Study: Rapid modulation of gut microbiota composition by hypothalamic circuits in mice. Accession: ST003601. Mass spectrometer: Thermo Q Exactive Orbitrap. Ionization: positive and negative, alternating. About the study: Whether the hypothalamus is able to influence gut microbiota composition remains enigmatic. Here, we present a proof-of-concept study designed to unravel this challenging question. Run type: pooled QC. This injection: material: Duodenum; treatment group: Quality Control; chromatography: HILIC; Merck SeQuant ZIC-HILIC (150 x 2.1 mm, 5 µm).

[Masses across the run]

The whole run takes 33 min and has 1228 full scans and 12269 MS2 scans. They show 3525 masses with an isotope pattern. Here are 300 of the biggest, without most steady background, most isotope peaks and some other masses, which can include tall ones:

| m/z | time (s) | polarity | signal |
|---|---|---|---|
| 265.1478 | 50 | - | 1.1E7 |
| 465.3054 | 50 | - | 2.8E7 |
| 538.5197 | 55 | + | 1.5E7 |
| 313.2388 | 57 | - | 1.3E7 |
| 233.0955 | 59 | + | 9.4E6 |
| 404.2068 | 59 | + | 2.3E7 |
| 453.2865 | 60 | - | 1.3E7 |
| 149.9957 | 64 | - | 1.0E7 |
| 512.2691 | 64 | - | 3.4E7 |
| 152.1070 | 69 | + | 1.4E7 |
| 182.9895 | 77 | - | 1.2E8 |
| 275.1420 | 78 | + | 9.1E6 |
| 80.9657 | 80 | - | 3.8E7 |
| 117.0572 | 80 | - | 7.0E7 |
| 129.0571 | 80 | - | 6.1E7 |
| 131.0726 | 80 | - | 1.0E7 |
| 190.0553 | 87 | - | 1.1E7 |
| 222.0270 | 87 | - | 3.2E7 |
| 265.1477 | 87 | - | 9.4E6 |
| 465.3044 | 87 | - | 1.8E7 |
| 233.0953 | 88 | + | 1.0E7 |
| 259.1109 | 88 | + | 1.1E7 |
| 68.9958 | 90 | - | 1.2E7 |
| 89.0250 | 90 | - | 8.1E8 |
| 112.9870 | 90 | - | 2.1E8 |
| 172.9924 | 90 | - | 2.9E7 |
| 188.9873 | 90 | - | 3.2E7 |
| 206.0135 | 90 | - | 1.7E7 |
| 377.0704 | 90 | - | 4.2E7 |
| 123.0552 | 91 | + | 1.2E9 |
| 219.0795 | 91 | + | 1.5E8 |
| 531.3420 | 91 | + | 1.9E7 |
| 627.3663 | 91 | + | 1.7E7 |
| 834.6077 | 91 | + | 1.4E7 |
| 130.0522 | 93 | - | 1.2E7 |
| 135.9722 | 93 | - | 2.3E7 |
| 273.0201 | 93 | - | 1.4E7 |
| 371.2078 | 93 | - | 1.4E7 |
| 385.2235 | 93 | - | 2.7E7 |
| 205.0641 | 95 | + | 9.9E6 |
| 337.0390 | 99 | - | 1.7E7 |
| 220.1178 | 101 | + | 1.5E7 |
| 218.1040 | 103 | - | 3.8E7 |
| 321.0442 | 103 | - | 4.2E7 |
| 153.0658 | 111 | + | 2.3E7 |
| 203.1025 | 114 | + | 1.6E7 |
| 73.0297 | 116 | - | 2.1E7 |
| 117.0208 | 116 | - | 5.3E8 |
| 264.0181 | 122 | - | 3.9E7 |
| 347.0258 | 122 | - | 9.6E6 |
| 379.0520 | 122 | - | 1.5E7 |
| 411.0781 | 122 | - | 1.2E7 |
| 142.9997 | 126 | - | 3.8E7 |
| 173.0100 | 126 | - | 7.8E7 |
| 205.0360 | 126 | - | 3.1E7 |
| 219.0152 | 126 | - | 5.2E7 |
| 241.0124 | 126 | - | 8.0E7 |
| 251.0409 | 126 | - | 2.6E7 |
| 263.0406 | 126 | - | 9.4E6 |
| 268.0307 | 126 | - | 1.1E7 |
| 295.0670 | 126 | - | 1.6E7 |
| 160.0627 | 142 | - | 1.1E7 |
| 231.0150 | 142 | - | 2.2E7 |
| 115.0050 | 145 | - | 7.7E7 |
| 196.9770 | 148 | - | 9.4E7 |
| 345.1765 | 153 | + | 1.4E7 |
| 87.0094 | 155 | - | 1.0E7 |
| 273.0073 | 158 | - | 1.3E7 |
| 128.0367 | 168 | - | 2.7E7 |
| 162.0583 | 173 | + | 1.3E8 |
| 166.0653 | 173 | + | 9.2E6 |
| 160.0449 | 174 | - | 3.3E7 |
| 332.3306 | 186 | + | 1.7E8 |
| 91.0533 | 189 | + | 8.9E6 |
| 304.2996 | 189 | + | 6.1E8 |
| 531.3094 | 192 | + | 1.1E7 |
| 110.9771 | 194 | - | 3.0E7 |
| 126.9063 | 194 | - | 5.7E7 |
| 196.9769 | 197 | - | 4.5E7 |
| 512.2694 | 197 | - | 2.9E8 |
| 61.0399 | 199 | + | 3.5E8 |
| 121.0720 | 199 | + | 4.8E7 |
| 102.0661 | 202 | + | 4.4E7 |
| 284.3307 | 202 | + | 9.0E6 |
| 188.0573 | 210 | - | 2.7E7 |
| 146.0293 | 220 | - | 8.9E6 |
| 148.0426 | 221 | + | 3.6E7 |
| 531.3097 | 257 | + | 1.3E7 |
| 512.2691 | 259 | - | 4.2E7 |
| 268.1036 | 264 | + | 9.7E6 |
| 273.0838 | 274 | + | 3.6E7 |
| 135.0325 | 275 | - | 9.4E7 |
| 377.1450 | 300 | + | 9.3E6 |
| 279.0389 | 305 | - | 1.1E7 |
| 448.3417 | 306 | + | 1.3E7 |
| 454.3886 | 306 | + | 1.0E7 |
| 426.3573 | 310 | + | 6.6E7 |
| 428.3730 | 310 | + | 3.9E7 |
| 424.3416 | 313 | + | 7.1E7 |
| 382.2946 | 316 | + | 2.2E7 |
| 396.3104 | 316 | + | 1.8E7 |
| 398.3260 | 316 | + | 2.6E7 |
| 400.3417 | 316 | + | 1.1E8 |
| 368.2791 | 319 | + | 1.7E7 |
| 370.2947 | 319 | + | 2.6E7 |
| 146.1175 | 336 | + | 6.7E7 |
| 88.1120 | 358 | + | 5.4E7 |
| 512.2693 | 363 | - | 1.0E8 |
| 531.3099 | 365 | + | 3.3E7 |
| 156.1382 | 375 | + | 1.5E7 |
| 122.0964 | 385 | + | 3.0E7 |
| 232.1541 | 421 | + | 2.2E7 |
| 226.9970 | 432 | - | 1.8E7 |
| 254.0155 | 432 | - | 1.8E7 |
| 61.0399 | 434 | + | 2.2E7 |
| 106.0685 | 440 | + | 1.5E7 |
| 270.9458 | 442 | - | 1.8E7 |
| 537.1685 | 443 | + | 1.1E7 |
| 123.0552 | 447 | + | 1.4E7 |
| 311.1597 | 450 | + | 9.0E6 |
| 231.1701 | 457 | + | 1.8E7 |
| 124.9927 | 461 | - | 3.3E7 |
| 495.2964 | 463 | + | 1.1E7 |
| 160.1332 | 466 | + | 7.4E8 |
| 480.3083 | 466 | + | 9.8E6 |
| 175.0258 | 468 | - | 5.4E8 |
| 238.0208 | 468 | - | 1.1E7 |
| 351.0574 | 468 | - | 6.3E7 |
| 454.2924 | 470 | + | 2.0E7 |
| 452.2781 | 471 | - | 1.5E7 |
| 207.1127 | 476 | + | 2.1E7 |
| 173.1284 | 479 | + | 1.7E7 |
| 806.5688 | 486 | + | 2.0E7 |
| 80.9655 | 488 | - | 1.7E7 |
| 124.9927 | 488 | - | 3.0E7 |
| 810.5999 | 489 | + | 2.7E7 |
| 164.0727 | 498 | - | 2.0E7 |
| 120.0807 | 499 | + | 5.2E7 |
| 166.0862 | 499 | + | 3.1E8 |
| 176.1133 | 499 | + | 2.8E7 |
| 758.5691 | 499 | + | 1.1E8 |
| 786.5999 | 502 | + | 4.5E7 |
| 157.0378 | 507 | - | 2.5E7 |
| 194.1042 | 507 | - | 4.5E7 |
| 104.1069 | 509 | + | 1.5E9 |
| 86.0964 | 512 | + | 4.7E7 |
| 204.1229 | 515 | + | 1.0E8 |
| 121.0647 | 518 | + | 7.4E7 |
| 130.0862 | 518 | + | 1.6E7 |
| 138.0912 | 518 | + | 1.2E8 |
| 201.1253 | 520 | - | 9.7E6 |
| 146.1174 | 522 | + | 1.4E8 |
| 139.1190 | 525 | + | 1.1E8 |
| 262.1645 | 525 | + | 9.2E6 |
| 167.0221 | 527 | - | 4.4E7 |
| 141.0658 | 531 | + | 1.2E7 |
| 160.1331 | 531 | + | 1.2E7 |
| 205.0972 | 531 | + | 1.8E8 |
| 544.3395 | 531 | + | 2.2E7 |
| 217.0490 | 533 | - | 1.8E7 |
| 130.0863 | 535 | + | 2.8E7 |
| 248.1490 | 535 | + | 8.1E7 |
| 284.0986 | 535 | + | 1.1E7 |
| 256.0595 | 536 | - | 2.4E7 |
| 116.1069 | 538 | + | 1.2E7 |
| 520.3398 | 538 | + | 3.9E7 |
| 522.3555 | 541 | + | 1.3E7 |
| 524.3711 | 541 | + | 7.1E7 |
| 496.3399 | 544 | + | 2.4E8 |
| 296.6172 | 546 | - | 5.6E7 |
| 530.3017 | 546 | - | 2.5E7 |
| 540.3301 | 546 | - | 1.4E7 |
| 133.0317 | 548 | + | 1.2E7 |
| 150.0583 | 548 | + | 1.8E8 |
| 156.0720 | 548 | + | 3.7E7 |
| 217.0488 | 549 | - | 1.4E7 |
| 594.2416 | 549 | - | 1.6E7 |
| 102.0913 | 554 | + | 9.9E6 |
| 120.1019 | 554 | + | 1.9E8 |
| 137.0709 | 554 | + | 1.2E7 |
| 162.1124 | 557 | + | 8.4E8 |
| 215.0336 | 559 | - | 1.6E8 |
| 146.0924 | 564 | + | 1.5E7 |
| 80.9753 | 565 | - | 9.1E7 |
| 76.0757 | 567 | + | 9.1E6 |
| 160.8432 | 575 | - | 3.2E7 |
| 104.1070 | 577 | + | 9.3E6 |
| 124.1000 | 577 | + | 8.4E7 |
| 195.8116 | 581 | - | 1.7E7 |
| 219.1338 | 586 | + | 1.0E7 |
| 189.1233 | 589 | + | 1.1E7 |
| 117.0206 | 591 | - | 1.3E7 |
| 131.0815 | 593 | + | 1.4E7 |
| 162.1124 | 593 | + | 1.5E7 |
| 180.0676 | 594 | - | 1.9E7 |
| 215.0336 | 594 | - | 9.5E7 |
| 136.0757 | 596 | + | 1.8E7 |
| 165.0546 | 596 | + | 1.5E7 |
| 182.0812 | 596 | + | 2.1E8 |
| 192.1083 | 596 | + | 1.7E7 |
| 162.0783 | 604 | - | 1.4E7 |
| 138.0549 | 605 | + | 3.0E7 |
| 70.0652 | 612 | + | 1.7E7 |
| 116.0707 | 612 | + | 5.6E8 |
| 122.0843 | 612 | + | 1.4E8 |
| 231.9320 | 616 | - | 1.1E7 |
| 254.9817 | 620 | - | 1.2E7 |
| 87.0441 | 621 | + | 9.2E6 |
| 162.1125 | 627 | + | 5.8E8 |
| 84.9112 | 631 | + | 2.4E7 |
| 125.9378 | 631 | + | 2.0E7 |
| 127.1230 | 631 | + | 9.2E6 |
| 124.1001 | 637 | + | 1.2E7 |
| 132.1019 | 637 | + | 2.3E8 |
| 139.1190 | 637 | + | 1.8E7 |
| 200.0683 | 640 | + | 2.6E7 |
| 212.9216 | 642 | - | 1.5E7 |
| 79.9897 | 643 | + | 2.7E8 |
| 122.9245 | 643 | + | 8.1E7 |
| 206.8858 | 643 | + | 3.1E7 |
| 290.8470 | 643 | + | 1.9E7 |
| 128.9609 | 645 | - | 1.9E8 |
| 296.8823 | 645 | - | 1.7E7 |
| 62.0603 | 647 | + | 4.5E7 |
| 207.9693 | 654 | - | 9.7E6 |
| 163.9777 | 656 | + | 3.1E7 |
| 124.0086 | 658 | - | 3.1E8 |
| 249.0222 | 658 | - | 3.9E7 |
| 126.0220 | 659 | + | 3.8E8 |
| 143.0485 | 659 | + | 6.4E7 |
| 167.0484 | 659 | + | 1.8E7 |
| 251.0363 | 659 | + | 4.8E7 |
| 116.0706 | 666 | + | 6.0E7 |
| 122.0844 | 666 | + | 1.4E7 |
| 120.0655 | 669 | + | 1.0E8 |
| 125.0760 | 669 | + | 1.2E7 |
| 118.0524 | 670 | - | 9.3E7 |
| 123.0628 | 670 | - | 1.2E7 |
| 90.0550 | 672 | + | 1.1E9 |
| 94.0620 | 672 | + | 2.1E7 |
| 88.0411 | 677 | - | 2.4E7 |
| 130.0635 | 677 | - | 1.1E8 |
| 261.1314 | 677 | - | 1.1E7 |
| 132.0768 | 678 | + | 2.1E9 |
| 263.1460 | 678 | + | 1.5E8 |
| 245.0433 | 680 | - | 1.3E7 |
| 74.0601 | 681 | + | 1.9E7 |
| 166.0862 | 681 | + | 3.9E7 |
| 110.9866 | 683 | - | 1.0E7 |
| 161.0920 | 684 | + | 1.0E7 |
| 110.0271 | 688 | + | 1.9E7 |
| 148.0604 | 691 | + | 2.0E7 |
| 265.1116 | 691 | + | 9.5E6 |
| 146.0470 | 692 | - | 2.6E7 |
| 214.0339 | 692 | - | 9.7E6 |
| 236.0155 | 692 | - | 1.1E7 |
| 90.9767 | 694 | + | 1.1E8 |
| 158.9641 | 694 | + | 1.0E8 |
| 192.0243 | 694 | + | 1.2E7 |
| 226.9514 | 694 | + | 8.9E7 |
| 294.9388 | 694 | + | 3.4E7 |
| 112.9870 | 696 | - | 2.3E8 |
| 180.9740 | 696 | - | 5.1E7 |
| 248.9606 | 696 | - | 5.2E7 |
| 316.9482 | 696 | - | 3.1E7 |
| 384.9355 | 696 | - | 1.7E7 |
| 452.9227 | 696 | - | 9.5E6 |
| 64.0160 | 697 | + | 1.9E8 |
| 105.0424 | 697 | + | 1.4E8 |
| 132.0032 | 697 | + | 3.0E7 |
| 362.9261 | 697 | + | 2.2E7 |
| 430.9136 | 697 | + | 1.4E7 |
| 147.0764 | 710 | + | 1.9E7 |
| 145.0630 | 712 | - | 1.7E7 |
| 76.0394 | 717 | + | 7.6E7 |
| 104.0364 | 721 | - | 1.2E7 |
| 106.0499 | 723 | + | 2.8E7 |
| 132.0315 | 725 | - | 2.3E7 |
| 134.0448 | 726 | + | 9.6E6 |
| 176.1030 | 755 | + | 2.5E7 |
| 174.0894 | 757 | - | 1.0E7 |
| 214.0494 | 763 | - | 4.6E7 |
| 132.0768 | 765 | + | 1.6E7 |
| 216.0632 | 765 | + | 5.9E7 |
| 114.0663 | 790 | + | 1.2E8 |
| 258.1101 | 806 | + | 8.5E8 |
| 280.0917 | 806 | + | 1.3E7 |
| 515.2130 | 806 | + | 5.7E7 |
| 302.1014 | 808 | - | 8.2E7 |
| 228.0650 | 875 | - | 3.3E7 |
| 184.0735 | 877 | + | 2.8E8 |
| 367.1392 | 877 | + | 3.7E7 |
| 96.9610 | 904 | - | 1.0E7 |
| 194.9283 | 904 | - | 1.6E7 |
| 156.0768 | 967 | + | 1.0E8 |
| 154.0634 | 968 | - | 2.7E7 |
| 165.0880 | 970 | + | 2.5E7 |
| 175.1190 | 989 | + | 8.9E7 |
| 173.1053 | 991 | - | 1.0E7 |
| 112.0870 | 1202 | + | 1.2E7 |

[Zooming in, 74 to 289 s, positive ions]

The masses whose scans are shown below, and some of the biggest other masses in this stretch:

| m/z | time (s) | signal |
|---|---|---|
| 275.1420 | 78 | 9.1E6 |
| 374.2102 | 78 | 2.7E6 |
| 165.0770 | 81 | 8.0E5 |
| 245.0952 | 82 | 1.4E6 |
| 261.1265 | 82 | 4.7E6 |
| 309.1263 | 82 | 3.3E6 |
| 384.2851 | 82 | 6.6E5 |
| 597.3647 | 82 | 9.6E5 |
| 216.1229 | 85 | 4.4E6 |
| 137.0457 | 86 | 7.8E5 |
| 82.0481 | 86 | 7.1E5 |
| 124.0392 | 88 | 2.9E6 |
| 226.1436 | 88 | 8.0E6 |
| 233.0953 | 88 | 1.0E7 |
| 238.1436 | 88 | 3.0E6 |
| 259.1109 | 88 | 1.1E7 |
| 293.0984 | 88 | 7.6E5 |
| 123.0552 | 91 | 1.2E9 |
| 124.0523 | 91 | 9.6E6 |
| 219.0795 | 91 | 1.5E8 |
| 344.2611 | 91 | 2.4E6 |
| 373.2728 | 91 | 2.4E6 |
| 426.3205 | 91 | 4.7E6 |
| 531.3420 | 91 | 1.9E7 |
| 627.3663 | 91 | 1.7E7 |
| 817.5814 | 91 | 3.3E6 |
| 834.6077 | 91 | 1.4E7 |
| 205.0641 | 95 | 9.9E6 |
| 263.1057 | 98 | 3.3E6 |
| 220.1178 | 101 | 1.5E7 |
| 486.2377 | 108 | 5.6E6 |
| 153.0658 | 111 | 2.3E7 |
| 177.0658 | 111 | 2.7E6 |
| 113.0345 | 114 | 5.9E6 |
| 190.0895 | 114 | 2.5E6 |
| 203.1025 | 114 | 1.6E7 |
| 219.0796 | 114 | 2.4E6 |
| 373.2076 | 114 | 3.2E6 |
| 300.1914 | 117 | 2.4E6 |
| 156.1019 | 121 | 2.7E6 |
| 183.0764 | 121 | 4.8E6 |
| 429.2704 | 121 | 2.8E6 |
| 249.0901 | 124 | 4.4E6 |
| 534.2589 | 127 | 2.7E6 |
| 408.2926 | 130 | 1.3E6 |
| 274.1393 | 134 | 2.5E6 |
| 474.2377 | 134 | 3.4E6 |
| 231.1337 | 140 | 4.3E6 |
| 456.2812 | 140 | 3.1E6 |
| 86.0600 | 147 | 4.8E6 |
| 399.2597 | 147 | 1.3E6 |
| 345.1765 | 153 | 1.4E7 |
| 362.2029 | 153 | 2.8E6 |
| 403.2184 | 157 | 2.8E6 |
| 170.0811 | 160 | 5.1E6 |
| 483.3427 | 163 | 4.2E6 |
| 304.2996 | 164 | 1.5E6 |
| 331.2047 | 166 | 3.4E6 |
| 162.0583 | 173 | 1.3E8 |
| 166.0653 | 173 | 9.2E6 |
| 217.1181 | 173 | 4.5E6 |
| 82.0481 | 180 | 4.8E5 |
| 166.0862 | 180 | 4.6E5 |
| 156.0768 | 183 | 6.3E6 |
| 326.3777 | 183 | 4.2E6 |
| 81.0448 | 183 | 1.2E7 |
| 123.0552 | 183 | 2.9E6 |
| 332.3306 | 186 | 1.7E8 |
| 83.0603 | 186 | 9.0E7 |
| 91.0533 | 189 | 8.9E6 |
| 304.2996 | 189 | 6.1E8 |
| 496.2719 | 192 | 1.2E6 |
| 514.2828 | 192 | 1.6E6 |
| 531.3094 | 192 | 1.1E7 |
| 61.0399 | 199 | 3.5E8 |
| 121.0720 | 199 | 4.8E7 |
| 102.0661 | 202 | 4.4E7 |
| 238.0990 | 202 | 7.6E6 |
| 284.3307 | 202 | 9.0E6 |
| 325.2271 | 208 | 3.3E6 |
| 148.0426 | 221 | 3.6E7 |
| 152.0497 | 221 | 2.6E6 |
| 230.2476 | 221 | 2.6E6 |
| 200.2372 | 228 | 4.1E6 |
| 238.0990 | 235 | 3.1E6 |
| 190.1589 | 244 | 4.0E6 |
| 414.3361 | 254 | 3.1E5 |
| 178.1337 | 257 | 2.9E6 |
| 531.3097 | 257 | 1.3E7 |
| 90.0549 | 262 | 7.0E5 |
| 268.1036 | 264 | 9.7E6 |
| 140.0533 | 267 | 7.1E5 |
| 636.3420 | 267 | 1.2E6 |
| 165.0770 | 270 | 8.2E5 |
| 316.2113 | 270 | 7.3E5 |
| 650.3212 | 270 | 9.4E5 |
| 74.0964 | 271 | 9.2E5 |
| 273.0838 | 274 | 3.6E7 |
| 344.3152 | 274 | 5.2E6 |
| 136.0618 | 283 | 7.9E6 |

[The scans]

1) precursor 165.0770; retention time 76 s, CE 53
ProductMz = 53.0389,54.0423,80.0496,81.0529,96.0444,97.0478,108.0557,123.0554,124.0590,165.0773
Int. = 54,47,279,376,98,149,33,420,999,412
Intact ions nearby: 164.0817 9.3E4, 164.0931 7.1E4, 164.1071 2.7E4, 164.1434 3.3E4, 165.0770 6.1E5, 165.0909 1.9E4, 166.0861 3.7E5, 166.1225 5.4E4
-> The ion is C7H9N4O+. This scan alone may not settle the call. Some main peaks are unassigned, so the spectrum may be mixed.

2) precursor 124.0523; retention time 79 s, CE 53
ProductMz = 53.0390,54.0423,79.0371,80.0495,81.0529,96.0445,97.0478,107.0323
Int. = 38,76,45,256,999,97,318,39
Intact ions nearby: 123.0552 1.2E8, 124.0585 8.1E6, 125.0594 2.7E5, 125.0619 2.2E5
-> By mass alone: 96.0445 C5H6NO+, 80.0495 C5H6N+. The spectrum may be mixed.

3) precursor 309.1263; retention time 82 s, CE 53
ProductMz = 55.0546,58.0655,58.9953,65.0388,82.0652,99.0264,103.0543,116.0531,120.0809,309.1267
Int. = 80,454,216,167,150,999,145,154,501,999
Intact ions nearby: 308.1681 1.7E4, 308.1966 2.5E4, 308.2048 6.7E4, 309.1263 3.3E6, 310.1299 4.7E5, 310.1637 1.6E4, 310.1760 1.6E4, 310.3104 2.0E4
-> Likely formula C15H20N2O3S ([M+H]+, ion C15H21N2O3S+). Class: Carboxylic acids and derivatives.
Candidates for C15H20N2O3S [M+H]+, with the chance of each: CC1(C)NC(C(=O)NC(Cc2ccccc2)C(=O)O)CS1 (in silico), p=0.20 | not listed, p=0.80
Peaks: 55.0546 C4H7+ | 58.0655 C3H8N+ | 58.9953 C2H3S+ | 65.0388 C5H5+ | 82.0652 C5H8N+ | 99.0264 C5H7S+ | 103.0543 C8H7+ | 116.0531 C5H10NS+ (C10H11NO3 lost) | 120.0809 C8H10N+ (C7H11NO3S lost) | 309.1267 C15H21N2O3S+ (precursor)

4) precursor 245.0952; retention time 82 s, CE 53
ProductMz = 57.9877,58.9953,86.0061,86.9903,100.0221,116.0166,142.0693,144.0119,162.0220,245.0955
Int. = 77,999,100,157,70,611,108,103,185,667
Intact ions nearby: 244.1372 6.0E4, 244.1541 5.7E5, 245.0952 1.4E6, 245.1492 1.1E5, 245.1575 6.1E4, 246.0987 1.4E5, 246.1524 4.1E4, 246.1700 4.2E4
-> Tentative composition C10H17N2O3S+.
Candidates for C10H16N2O3S [M+H]+, with the chance of each: CCC(C)C1=NC(C(=O)NCC(=O)O)CS1 (in silico), p=0.11 | not listed, p=0.89
Peaks: 58.9953 C2H3S+ (C8H14N2O3 lost) | 86.0061 C3H4NS+ (C7H13NO3 lost) | 86.9903 C3H3OS+ (C7H14N2O2 lost) | 100.0221 C4H6NS+ (C6H11NO3 lost) | 116.0166 C4H6NOS+ (C6H11NO2 lost) | 142.0693 C7H12NS+ (C3H5NO3 lost) | 144.0119 C5H6NO2S+ (C5H11NO lost) | 162.0220 C5H8NO3S+ (C5H9N lost) | 245.0955 C10H17N2O3S+ (precursor)

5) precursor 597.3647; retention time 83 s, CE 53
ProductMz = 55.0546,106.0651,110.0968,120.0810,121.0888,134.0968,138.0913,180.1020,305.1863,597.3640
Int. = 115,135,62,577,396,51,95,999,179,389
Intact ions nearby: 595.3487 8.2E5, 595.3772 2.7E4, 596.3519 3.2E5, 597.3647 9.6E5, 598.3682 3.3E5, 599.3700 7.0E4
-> Tentative formulas, best first: C33H49N4O6+ 0.23. By mass alone: 138.0913 C8H12NO+, 134.0968 C9H12N+, 120.0810 C8H10N+, 110.0968 C7H12N+, 106.0651 C7H8N+, 55.0546 C4H7+. Possible markers: 120.0810 (phenylalanine immonium).

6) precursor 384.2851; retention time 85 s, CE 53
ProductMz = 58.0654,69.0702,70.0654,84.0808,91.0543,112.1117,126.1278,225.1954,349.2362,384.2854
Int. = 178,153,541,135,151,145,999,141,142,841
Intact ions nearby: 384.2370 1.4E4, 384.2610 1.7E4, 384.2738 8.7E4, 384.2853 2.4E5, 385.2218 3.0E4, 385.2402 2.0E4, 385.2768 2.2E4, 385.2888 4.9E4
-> Tentative formulas, best first: C20H38N3O4+ 0.20. By mass alone: 126.1278 C8H16N+, 91.0543 C7H7+, 84.0808 C5H10N+, 70.0654 C4H8N+, 69.0702 C5H9+, 58.0654 C3H8N+. Possible markers: 91.0543 (benzyl or tropylium), 70.0654 (proline immonium).

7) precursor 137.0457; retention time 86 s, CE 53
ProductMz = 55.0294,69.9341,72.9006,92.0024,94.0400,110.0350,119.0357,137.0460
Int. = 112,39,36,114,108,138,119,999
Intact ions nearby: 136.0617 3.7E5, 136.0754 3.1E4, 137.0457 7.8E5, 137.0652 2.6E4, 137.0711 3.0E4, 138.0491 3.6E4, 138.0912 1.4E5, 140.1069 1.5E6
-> Likely Hypoxanthine, Oc1ncnc2nc[nH]c12 (C5H4N4O, [M+H]+). Class: Imidazopyrimidines.
Candidates for C5H4N4O [M+H]+, with the chance of each: Hypoxanthine, Oc1ncnc2nc[nH]c12, p=0.75 | Allopurinol, Oc1ncnc2n[nH]cc12, p=0.05 | not listed, p=0.20
Peaks: 55.0294 C2H3N2+ (C3H2N2O lost) | 94.0400 C4H4N3+ (HNCO lost) | 110.0350 C4H4N3O+ (HCN lost) | 119.0357 C5H3N4+ (H2O lost) | 137.0460 C5H5N4O+ (precursor)

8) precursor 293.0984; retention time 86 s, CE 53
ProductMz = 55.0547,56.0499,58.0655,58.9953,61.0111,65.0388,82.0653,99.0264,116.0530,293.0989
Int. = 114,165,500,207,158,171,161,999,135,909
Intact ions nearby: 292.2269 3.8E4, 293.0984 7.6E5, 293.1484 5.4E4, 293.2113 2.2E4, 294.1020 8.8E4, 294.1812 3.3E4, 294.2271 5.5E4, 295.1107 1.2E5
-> Tentative composition C11H21N2O3S2+.
Candidates for C11H20N2O3S2 [M+H]+, with the chance of each: CSCCC(NC(=O)C1CSC(C)(C)N1)C(=O)O (in silico), p=0.16 | not listed, p=0.84
Peaks: 55.0547 C4H7+ | 56.0499 C3H6N+ | 58.0655 C3H8N+ | 58.9953 C2H3S+ | 61.0111 C2H5S+ | 65.0388 C5H5+ | 82.0653 C5H8N+ | 99.0264 C5H7S+ (C6H14N2O3S lost) | 116.0530 C5H10NS+ (C6H11NO3S lost) | 293.0989 C11H21N2O3S2+ (precursor)

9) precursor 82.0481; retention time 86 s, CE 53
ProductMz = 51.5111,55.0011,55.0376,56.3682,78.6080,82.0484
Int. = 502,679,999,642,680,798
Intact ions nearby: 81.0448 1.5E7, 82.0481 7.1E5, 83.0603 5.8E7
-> The ion is C4H5N2+. The selected precursor is its M+1 isotope peak.

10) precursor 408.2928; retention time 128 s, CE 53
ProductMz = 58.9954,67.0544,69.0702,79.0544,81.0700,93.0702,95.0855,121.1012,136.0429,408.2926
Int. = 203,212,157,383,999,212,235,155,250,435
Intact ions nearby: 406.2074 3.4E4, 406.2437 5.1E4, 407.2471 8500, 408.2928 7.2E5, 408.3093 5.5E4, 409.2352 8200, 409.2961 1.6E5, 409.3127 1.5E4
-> Likely formula C24H41NO2S ([M+H]+, ion C24H42NO2S+). Class: Prenol lipids.
Candidates for C24H41NO2S [M+H]+, with the chance of each: COC(=O)C(N)CSCC=C(C)CCC=C(C)CCC=C(C)CCC=C(C)C, p=0.35 | COC(=O)C(CS)NCC=C(C)CCC=C(C)CCC=C(C)CCC=C(C)C, p=0.04 | COC(=O)C(N)CSC(C=C(C)CCC=C(C)C)CC=C(C)CCC=C(C)C, p=0.03 | not listed, p=0.58
Peaks: 58.9954 C2H3S+ | 67.0544 C5H7+ | 69.0702 C5H9+ | 79.0544 C6H7+ | 81.0700 C6H9+ | 93.0702 C7H9+ | 95.0855 C7H11+ | 121.1012 C9H13+ | 136.0429 C4H10NO2S+ | 408.2926 C24H42NO2S+ (precursor)

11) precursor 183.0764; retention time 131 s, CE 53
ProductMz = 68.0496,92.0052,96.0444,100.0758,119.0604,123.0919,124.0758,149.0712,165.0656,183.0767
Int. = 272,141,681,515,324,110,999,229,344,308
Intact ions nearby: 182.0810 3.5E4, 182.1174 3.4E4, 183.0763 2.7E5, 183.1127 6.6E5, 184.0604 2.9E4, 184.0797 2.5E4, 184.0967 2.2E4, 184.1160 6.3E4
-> Tentative composition C8H11N2O3+. The spectrum may be mixed.
Candidates for C8H10N2O3 [M+H]+, with the chance of each: 4,5-bis(hydroxymethyl)-6-imino-2-methylpyridin-3-one, CC1=NC(=N)C(CO)=C(CO)C1=O, p=0.10 | 3-[(5-methyl-1,3-oxazol-4-yl)methylamino]prop-2-enoic acid, Cc1ocnc1CNC=CC(=O)O, p=0.04 | not listed, p=0.86
Peaks: 68.0496 C4H6N+ (C4H5NO3 lost) | 96.0444 C5H6NO+ (C3H5NO2 lost) | 100.0758 C5H10NO+ (C3HNO2 lost) | 119.0604 C7H7N2+ (CH2O2 + H2O lost) | 124.0758 C7H10NO+ (CHNO2 lost) | 165.0656 C8H9N2O2+ (H2O lost) | 183.0767 C8H11N2O3+ (precursor)

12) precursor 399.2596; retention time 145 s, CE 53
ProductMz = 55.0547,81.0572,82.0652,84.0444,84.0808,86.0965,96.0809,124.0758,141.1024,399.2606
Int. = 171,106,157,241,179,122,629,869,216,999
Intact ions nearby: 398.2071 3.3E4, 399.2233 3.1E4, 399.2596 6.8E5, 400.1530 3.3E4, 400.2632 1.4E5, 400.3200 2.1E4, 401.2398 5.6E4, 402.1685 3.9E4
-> Ion C19H35N4O5+; neutral C19H34N4O5, RDBE 5; structure open.
Peaks: 55.0547 C4H7+ | 82.0652 C5H8N+ | 84.0444 C4H6NO+ | 84.0808 C5H10N+ | 86.0965 C5H12N+ | 96.0809 C6H10N+ | 124.0758 C7H10NO+ | 141.1024 C7H13N2O+ | 399.2606 C19H35N4O5+ (precursor)

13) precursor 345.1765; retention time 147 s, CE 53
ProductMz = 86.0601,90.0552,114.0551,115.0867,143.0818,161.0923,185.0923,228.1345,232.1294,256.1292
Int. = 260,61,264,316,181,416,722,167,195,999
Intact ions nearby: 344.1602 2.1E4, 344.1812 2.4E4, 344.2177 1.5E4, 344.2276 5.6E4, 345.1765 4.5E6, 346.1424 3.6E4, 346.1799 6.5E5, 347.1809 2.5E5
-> The ion is C14H25N4O6+. Class: Polypeptides.
Peaks: 86.0601 C4H8NO+ | 90.0552 C3H8NO2+ | 114.0551 C5H8NO2+ | 115.0867 C5H11N2O+ | 143.0818 C6H11N2O2+ | 161.0923 C6H13N2O3+ (C8H12N2O3 lost) | 185.0923 C8H13N2O3+ (C6H12N2O3 lost) | 228.1345 C10H18N3O3+ (C4H7NO3 lost) | 232.1294 C9H18N3O4+ (C5H7NO2 lost) | 256.1292 C11H18N3O4+ (C3H7NO2 lost)

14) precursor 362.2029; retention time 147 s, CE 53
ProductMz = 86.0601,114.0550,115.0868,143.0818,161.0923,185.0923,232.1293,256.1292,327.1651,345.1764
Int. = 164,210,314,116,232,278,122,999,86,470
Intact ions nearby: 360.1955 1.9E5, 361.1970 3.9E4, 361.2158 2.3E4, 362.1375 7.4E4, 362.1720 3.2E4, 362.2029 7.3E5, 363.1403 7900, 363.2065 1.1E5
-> Tentatively CC(=O)NC(C)C(=O)NC(C)C(=O)NC(C)C(=O)NC(C)C(=O)O or a related isomer (C14H24N4O6, [M+NH4]+). Class: Polypeptides.
Peaks: 86.0601 C4H8NO+ | 114.0550 C5H8NO2+ | 115.0868 C5H11N2O+ | 143.0818 C6H11N2O2+ | 161.0923 C6H13N2O3+ | 185.0923 C8H13N2O3+ (C6H15N3O3 lost) | 232.1293 C9H18N3O4+ (C5H10N2O2 lost) | 256.1292 C11H18N3O4+ (C3H10N2O2 lost) | 345.1764 C14H25N4O6+ (NH3 lost)

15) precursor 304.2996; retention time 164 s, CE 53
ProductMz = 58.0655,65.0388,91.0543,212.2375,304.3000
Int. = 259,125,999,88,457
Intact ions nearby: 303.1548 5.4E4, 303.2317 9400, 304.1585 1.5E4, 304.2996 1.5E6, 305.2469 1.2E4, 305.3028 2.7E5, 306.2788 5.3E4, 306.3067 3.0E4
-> The ion is C21H38N+. Class: Benzene and substituted derivatives.
Peaks: 58.0655 C3H8N+ | 65.0388 C5H5+ | 91.0543 C7H7+ | 212.2375 C14H30N+ (C7H8 lost) | 304.3000 C21H38N+ (precursor)

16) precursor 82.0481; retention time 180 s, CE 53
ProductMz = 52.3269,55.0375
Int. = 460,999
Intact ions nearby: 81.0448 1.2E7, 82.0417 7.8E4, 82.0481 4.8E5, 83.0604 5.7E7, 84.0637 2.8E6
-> The ion is C4H5N2+. The selected precursor is its M+1 isotope peak.

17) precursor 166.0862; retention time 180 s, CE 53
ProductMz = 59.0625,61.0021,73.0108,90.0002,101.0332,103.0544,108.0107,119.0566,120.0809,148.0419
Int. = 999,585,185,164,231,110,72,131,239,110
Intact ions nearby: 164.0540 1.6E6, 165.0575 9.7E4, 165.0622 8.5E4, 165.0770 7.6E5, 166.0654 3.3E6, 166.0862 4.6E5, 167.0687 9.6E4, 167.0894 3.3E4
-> Likely formula C9H11NO2 ([M+H]+, ion C9H12NO2+). Some main peaks are unassigned, so the spectrum may be mixed. The spectrum may be mixed.

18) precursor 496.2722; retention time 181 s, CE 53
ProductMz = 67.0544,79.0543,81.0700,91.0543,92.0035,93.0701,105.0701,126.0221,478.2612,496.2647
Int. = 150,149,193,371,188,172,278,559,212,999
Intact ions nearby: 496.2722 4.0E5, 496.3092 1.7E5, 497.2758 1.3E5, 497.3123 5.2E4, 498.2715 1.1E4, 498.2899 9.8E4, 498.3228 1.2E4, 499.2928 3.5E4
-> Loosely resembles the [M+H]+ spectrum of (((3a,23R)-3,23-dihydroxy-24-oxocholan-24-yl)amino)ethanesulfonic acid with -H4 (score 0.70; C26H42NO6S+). Precursor loses H2O to 478.2612. By mass alone: 105.0701 C8H9+, 93.0701 C7H9+, 91.0543 C7H7+, 81.0700 C6H9+, 79.0543 C6H7+, 67.0544 C5H7+. Possible markers: 91.0543 (benzyl or tropylium).

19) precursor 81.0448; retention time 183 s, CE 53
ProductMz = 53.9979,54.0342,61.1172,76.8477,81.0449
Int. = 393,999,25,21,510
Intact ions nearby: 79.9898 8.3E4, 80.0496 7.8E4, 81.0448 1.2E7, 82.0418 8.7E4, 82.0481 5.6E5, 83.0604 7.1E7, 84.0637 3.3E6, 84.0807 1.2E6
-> Likely formula C4H4N2 ([M+H]+, ion C4H5N2+).
Candidates for C4H4N2 [M+H]+, with the chance of each: Pyrimidine, c1cncnc1, p=0.29 | Pyridazine, c1ccnnc1, p=0.07 | Pyrazine, c1cnccn1, p=0.07 | not listed, p=0.57
Peaks: 54.0342 C3H4N+ (HCN lost) | 81.0449 C4H5N2+ (precursor)

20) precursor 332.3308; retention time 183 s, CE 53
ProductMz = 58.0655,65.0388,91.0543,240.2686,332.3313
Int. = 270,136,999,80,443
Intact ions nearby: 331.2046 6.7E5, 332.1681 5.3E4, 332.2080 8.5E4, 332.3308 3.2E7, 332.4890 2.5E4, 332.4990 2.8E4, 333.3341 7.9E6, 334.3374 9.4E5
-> The ion is C23H42N+. Class: Benzene and substituted derivatives.
Peaks: 58.0655 C3H8N+ | 65.0388 C5H5+ | 91.0543 C7H7+ | 240.2686 C16H34N+ (C7H8 lost) | 332.3313 C23H42N+ (precursor)

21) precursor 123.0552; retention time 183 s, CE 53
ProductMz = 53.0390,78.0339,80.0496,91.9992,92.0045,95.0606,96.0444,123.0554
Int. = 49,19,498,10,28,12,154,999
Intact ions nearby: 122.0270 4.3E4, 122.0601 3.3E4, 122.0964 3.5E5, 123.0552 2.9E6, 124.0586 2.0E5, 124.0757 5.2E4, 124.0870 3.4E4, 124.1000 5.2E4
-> [M+H]+ of C6H6N2O; probably Nicotinamide, NC(=O)c1cccnc1 or a near isomer.
Candidates for C6H6N2O [M+H]+, with the chance of each: Nicotinamide, NC(=O)c1cccnc1, p=0.45 | not listed, p=0.55
Peaks: 53.0390 C4H5+ (C2H2N2O lost) | 80.0496 C5H6N+ (HNCO lost) | 96.0444 C5H6NO+ (HCN lost) | 123.0554 C6H7N2O+ (precursor)

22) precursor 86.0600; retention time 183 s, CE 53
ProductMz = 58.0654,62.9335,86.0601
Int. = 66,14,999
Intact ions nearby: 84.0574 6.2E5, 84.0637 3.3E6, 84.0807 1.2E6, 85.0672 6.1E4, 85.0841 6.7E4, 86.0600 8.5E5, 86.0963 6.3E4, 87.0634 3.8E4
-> Likely formula C4H7NO ([M+H]+, ion C4H8NO+). This scan alone may not settle the call.
Candidates for C4H7NO [M+H]+, with the chance of each: 2-Pyrrolidinone, OC1=NCCC1, p=0.15 | Methacrylamide, C=C(C)C(N)=O, p=0.06 | 3-ethylaziridin-2-one, CCC1NC1=O, p=0.05 | 3-iminobutan-2-one, CC(=N)C(C)=O, p=0.04 | not listed, p=0.70
Peaks: 58.0654 C3H8N+ (CO lost) | 86.0601 C4H8NO+ (precursor)

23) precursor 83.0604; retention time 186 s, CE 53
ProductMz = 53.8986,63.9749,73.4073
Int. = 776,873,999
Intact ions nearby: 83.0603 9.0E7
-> The ion is C4H7N2+. This scan alone may not settle the call. Some main peaks are unassigned, so the spectrum may be mixed.

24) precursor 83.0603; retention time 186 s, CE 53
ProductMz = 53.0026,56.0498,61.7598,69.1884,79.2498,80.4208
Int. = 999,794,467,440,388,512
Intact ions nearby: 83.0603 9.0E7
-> Likely formula C4H6N2 ([M+H]+, ion C4H7N2+). Some main peaks are unassigned, so the spectrum may be mixed.

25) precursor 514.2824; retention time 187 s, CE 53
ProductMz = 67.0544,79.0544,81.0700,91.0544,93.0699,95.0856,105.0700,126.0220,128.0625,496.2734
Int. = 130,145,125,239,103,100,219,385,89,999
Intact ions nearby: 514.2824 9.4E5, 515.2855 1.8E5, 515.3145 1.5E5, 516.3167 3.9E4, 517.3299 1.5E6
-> Tentatively CC(CCC(=O)NCCS(=O)(=O)O)C1CCC2C3C(O)CC4CC(O)CCC4(C)C3CC(=O)C12C or a related isomer (C26H43NO7S, [M+H]+).
Peaks: 67.0544 C5H7+ | 79.0544 C6H7+ | 81.0700 C6H9+ | 91.0544 C7H7+ | 93.0699 C7H9+ | 95.0856 C7H11+ | 105.0700 C8H9+ | 126.0220 C2H8NO3S+ | 496.2734 C26H42NO6S+ (H2O lost)

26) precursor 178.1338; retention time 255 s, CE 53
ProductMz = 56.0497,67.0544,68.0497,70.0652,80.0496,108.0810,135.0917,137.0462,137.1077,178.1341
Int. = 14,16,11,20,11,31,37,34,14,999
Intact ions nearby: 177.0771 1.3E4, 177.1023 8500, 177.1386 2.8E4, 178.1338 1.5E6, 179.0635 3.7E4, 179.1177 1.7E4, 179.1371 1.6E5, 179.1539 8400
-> The ion is C10H16N3+.
Peaks: 56.0497 C3H6N+ (C7H10N2 lost) | 67.0544 C5H7+ (C5H9N3 lost) | 68.0497 C4H6N+ (C6H10N2 lost) | 70.0652 C4H8N+ (C6H8N2 lost) | 80.0496 C5H6N+ (C5H10N2 lost) | 108.0810 C7H10N+ (C3H6N2 lost) | 135.0917 C8H11N2+ (C2H5N lost) | 137.1077 C8H13N2+ (C2H3N lost) | 178.1341 C10H16N3+ (precursor)

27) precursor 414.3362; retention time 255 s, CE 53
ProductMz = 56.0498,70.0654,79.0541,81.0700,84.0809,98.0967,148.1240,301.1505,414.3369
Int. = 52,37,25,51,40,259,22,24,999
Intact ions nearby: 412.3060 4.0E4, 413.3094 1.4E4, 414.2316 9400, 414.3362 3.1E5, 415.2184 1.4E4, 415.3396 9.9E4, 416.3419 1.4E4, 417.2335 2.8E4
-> Likely formula C27H43NO2 ([M+H]+, ion C27H44NO2+).
Candidates for C27H43NO2 [M+H]+, with the chance of each: Ebeiedinone, CC1CCC2C(C)C3CCC4C(CC5C4CC(=O)C4CC(O)CCC45C)C3CN2C1, p=0.46 | not listed, p=0.54
Peaks: 56.0498 C3H6N+ | 70.0654 C4H8N+ | 79.0541 C6H7+ | 81.0700 C6H9+ | 84.0809 C5H10N+ | 98.0967 C6H12N+ | 414.3369 C27H44NO2+ (precursor)

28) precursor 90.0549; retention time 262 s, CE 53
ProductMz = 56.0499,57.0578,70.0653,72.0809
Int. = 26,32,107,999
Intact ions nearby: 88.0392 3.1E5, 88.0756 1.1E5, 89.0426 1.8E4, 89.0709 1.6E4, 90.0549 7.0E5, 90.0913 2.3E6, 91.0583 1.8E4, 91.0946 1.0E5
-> The ion is C3H8NO2+. Some main peaks are unassigned, so the spectrum may be mixed. The spectrum may be mixed.

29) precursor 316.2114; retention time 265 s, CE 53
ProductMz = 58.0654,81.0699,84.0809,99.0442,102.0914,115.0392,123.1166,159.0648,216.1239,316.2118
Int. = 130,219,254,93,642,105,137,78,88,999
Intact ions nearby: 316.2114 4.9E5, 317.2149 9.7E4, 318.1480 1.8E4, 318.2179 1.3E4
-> Likely formula C16H29NO5 ([M+H]+, ion C16H30NO5+).
Candidates for C16H29NO5 [M+H]+, with the chance of each: COC(=O)CCC(=O)OCCN1C(C)(C)CC(O)CC1(C)C, p=0.18 | COC(=O)CCC(=O)OC1CC(C)(C)N(CCO)C(C)(C)C1 (in silico), p=0.08 | C=C(CC(=O)OC)OOCCN1C(C)(C)CC(O)CC1(C)C, p=0.06 | not listed, p=0.68
Peaks: 58.0654 C3H8N+ | 81.0699 C6H9+ | 84.0809 C5H10N+ | 99.0442 C5H7O2+ | 102.0914 C5H12NO+ | 115.0392 C5H7O3+ | 123.1166 C9H15+ (C7H15NO5 lost) | 159.0648 C7H11O4+ (C9H19NO lost) | 216.1239 C10H18NO4+ (C6H12O lost) | 316.2118 C16H30NO5+ (precursor)

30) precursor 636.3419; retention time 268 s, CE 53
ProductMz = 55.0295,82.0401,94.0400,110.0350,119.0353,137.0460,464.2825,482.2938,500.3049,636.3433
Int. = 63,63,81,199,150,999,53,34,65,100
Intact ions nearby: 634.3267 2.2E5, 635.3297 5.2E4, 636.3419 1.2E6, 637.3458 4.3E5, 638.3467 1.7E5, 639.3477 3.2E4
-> Tentative formulas, best first: C32H43FN9O4+ 0.11. By mass alone: 137.0460 C5H5N4O+, 119.0353 C5H3N4+, 110.0350 C4H4N3O+, 94.0400 C4H4N3+, 82.0401 C3H4N3+, 55.0295 C2H3N2+.

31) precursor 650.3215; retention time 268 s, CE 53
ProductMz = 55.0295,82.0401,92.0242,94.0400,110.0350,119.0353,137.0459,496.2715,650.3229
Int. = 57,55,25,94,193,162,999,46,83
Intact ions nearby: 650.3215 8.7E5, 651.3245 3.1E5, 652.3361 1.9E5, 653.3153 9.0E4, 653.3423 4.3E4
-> Tentative formulas, best first: C31H48N5O8S+ 0.42. By mass alone: 137.0459 C5H5N4O+, 119.0353 C5H3N4+, 110.0350 C4H4N3O+, 94.0400 C4H4N3+, 82.0401 C3H4N3+, 55.0295 C2H3N2+.

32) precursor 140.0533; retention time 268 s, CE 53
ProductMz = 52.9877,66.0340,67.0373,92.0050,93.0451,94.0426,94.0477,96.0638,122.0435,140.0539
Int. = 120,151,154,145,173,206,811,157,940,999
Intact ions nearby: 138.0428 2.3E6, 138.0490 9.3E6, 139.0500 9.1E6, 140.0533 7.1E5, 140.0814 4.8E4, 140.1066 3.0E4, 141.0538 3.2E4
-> Tentative composition C6H7N2O2+. The selected precursor is its M+1 isotope peak.

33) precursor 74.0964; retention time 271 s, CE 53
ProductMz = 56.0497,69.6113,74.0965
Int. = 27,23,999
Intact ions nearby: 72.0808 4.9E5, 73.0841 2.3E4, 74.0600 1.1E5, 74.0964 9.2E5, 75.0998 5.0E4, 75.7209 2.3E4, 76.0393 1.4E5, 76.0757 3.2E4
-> The ion is C4H12N+. This scan alone may not settle the call.

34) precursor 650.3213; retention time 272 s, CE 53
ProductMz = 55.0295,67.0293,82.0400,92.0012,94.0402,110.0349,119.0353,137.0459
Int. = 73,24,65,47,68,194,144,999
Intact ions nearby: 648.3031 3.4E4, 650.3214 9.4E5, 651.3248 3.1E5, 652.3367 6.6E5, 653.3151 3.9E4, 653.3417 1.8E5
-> Tentative formulas, best first: C31H48N5O8S+ 0.15. By mass alone: 137.0459 C5H5N4O+, 119.0353 C5H3N4+, 110.0349 C4H4N3O+, 94.0402 C4H4N3+, 82.0400 C3H4N3+, 55.0295 C2H3N2+.

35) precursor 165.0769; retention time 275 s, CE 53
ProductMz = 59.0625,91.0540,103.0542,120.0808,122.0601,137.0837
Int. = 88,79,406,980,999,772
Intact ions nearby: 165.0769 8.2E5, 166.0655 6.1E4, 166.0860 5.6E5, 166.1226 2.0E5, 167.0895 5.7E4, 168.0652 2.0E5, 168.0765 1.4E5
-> The ion is C7H9N4O+. This scan alone may not settle the call.

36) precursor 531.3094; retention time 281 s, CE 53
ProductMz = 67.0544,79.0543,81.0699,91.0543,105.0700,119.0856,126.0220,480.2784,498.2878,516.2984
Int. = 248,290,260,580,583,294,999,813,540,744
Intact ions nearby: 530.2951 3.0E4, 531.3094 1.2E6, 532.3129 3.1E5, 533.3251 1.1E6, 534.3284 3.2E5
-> Tentative composition C26H47N2O7S+. This ion alone may not settle the call.
Peaks: 67.0544 C5H7+ | 79.0543 C6H7+ | 81.0699 C6H9+ | 91.0543 C7H7+ | 105.0700 C8H9+ | 119.0856 C9H11+ | 126.0220 C2H8NO3S+

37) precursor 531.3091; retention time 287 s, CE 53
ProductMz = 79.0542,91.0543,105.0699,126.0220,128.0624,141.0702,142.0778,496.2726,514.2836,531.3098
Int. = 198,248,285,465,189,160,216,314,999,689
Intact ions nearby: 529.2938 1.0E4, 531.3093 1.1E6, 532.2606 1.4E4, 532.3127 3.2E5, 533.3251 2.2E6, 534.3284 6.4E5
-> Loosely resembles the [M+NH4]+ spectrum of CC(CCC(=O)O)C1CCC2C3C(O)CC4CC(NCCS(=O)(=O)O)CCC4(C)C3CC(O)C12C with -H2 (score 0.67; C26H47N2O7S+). Tentative formulas, best first: C26H47N2O7S+ 0.73. If right, neutral C26H43NO7S, [M+NH4]+. Under C26H47N2O7S+: assigned product ions: 514.2836 C26H44NO7S+, 496.2726 C26H42NO6S+, 141.0702 C11H9+, 126.0220 C2H8NO3S+, 105.0699 C8H9+, 91.0543 C7H7+, 79.0542 C6H7+. Precursor loses NH3 to 514.2836, H2O + NH3 to 496.2726.

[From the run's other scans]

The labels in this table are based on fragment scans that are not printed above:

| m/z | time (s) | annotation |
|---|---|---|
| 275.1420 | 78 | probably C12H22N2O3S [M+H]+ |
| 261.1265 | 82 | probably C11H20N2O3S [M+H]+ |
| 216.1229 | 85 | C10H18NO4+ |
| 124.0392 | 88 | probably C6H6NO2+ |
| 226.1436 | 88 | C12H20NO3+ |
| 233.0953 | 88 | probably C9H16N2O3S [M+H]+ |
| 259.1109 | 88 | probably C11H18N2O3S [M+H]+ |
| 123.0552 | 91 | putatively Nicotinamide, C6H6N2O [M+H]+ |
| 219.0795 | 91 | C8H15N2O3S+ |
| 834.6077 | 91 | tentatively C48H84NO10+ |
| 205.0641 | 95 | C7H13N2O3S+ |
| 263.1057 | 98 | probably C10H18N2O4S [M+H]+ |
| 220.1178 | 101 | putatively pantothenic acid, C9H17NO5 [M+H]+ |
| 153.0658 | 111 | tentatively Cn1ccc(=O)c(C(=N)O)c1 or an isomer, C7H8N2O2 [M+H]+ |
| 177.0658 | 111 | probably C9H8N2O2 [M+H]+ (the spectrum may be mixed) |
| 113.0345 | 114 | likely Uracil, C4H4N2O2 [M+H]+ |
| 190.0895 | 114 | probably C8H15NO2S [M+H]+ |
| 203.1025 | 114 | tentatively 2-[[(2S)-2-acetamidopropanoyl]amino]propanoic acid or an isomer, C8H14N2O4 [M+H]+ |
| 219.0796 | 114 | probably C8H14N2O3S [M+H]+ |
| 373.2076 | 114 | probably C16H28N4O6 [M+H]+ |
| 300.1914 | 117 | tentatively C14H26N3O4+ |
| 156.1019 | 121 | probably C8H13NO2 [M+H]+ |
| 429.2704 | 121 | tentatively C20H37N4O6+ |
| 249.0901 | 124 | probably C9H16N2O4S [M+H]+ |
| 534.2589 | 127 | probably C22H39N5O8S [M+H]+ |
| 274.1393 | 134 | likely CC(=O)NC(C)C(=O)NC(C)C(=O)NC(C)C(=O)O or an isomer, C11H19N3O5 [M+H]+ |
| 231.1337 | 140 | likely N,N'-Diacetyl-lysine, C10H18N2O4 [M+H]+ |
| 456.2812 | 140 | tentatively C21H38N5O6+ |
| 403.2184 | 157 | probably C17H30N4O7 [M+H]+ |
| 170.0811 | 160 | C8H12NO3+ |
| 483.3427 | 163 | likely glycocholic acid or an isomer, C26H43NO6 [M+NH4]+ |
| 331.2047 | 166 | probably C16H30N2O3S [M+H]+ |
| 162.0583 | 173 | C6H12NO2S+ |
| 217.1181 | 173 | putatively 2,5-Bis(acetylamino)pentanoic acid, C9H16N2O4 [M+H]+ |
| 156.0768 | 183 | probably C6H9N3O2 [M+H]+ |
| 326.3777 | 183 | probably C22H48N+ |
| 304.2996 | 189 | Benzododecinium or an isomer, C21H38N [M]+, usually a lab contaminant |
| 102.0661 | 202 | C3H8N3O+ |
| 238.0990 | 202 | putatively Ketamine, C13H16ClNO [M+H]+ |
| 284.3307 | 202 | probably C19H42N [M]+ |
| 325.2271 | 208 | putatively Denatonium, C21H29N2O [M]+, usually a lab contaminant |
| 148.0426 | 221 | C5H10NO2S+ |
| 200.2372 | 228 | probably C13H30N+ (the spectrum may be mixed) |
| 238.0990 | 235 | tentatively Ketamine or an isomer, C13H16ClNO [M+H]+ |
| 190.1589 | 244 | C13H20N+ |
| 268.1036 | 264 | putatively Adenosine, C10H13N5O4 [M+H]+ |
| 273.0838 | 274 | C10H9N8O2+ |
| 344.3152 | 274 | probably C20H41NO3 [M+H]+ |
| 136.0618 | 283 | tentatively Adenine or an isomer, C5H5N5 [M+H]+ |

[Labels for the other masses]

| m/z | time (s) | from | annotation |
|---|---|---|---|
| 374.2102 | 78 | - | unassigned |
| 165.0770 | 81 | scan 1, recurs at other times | probably C7H9N4O+ (the spectrum may be mixed) (perhaps background, or a peak's tail) |
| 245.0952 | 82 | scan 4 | tentatively C10H17N2O3S+ |
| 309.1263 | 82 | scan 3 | probably C15H20N2O3S [M+H]+ |
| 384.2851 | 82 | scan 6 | unassigned |
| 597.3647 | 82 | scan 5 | unassigned |
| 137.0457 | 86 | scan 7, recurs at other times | likely Hypoxanthine, C5H4N4O [M+H]+ (perhaps background, or a peak's tail) |
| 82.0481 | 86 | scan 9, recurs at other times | perhaps an isotope peak of C4H5N2+ (perhaps background, or a peak's tail) |
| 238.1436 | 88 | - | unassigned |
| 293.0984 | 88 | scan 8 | tentatively C11H21N2O3S2+ |
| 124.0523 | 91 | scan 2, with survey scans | probably an isotope peak of 123.0552 |
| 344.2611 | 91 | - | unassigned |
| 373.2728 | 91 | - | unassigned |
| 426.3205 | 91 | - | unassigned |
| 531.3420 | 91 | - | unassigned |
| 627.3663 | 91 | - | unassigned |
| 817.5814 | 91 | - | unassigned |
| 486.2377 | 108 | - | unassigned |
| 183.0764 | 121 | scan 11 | tentatively C8H11N2O3+ (the spectrum may be mixed) |
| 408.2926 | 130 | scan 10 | probably C24H41NO2S [M+H]+ |
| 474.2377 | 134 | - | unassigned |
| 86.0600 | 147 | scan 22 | probably C4H7NO [M+H]+ |
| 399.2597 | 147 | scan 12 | C19H35N4O5+ |
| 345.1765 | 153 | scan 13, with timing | probably [M+H]+ of the molecule that gives 362.2029 (C14H24N4O6) |
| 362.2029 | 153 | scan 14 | tentatively CC(=O)NC(C)C(=O)NC(C)C(=O)NC(C)C(=O)NC(C)C(=O)O or an isomer, C14H24N4O6 [M+NH4]+ |
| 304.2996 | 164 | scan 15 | C21H38N+ |
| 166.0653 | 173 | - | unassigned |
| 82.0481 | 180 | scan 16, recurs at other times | perhaps an isotope peak of C4H5N2+ (perhaps background, or a peak's tail) |
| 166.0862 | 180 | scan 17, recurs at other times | probably C9H11NO2 [M+H]+ (the spectrum may be mixed) (perhaps background, or a peak's tail) |
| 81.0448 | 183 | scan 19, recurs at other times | probably C4H4N2 [M+H]+ (perhaps background, or a peak's tail) |
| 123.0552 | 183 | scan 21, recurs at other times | likely Nicotinamide or an isomer, C6H6N2O [M+H]+ (perhaps background, or a peak's tail) |
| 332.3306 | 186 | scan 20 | C23H42N+ |
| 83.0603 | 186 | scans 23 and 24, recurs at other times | probably C4H6N2 [M+H]+ (the spectrum may be mixed) (perhaps background, or a peak's tail) |
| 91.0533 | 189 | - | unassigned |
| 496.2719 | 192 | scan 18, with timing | probably [M+H-H2O]+ of the molecule that gives 514.2828 (C26H43NO7S) |
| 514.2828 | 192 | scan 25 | tentatively CC(CCC(=O)NCCS(=O)(=O)O)C1CCC2C3C(O)CC4CC(O)CCC4(C)C3CC(=O)C12C or an isomer, C26H43NO7S [M+H]+ |
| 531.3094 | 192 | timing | probably [M+NH4]+ of the molecule that gives 514.2828 (C26H43NO7S) |
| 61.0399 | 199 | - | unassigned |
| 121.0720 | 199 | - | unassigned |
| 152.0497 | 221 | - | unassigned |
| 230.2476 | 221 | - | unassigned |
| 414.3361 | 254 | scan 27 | probably C27H43NO2 [M+H]+ |
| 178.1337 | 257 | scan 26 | C10H16N3+ |
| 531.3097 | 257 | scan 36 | tentatively C26H47N2O7S+ |
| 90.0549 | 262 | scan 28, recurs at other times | probably C3H8NO2+ (the spectrum may be mixed) (perhaps background, or a peak's tail) |
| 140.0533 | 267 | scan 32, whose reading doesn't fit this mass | unassigned |
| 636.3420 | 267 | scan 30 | unassigned |
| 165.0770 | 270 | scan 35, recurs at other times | probably C7H9N4O+ (perhaps background, or a peak's tail) |
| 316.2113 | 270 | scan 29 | probably C16H29NO5 [M+H]+ |
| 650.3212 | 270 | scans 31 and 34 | unassigned |
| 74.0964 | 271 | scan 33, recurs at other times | probably C4H12N+ (perhaps background, or a peak's tail) |

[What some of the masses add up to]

- At 153 s, 2 masses probably come from one molecule, tentatively CC(=O)NC(C)C(=O)NC(C)C(=O)NC(C)C(=O)NC(C)C(=O)O or an isomer (C14H24N4O6): 362.2029 [M+NH4]+ and 345.1765 [M+H]+.
- At 192 s, 3 masses probably come from one molecule, tentatively CC(CCC(=O)NCCS(=O)(=O)O)C1CCC2C3C(O)CC4CC(O)CCC4(C)C3CC(=O)C12C or an isomer (C26H43NO7S): 514.2828 [M+H]+, 531.3094 [M+NH4]+ and 496.2719 [M+H-H2O]+.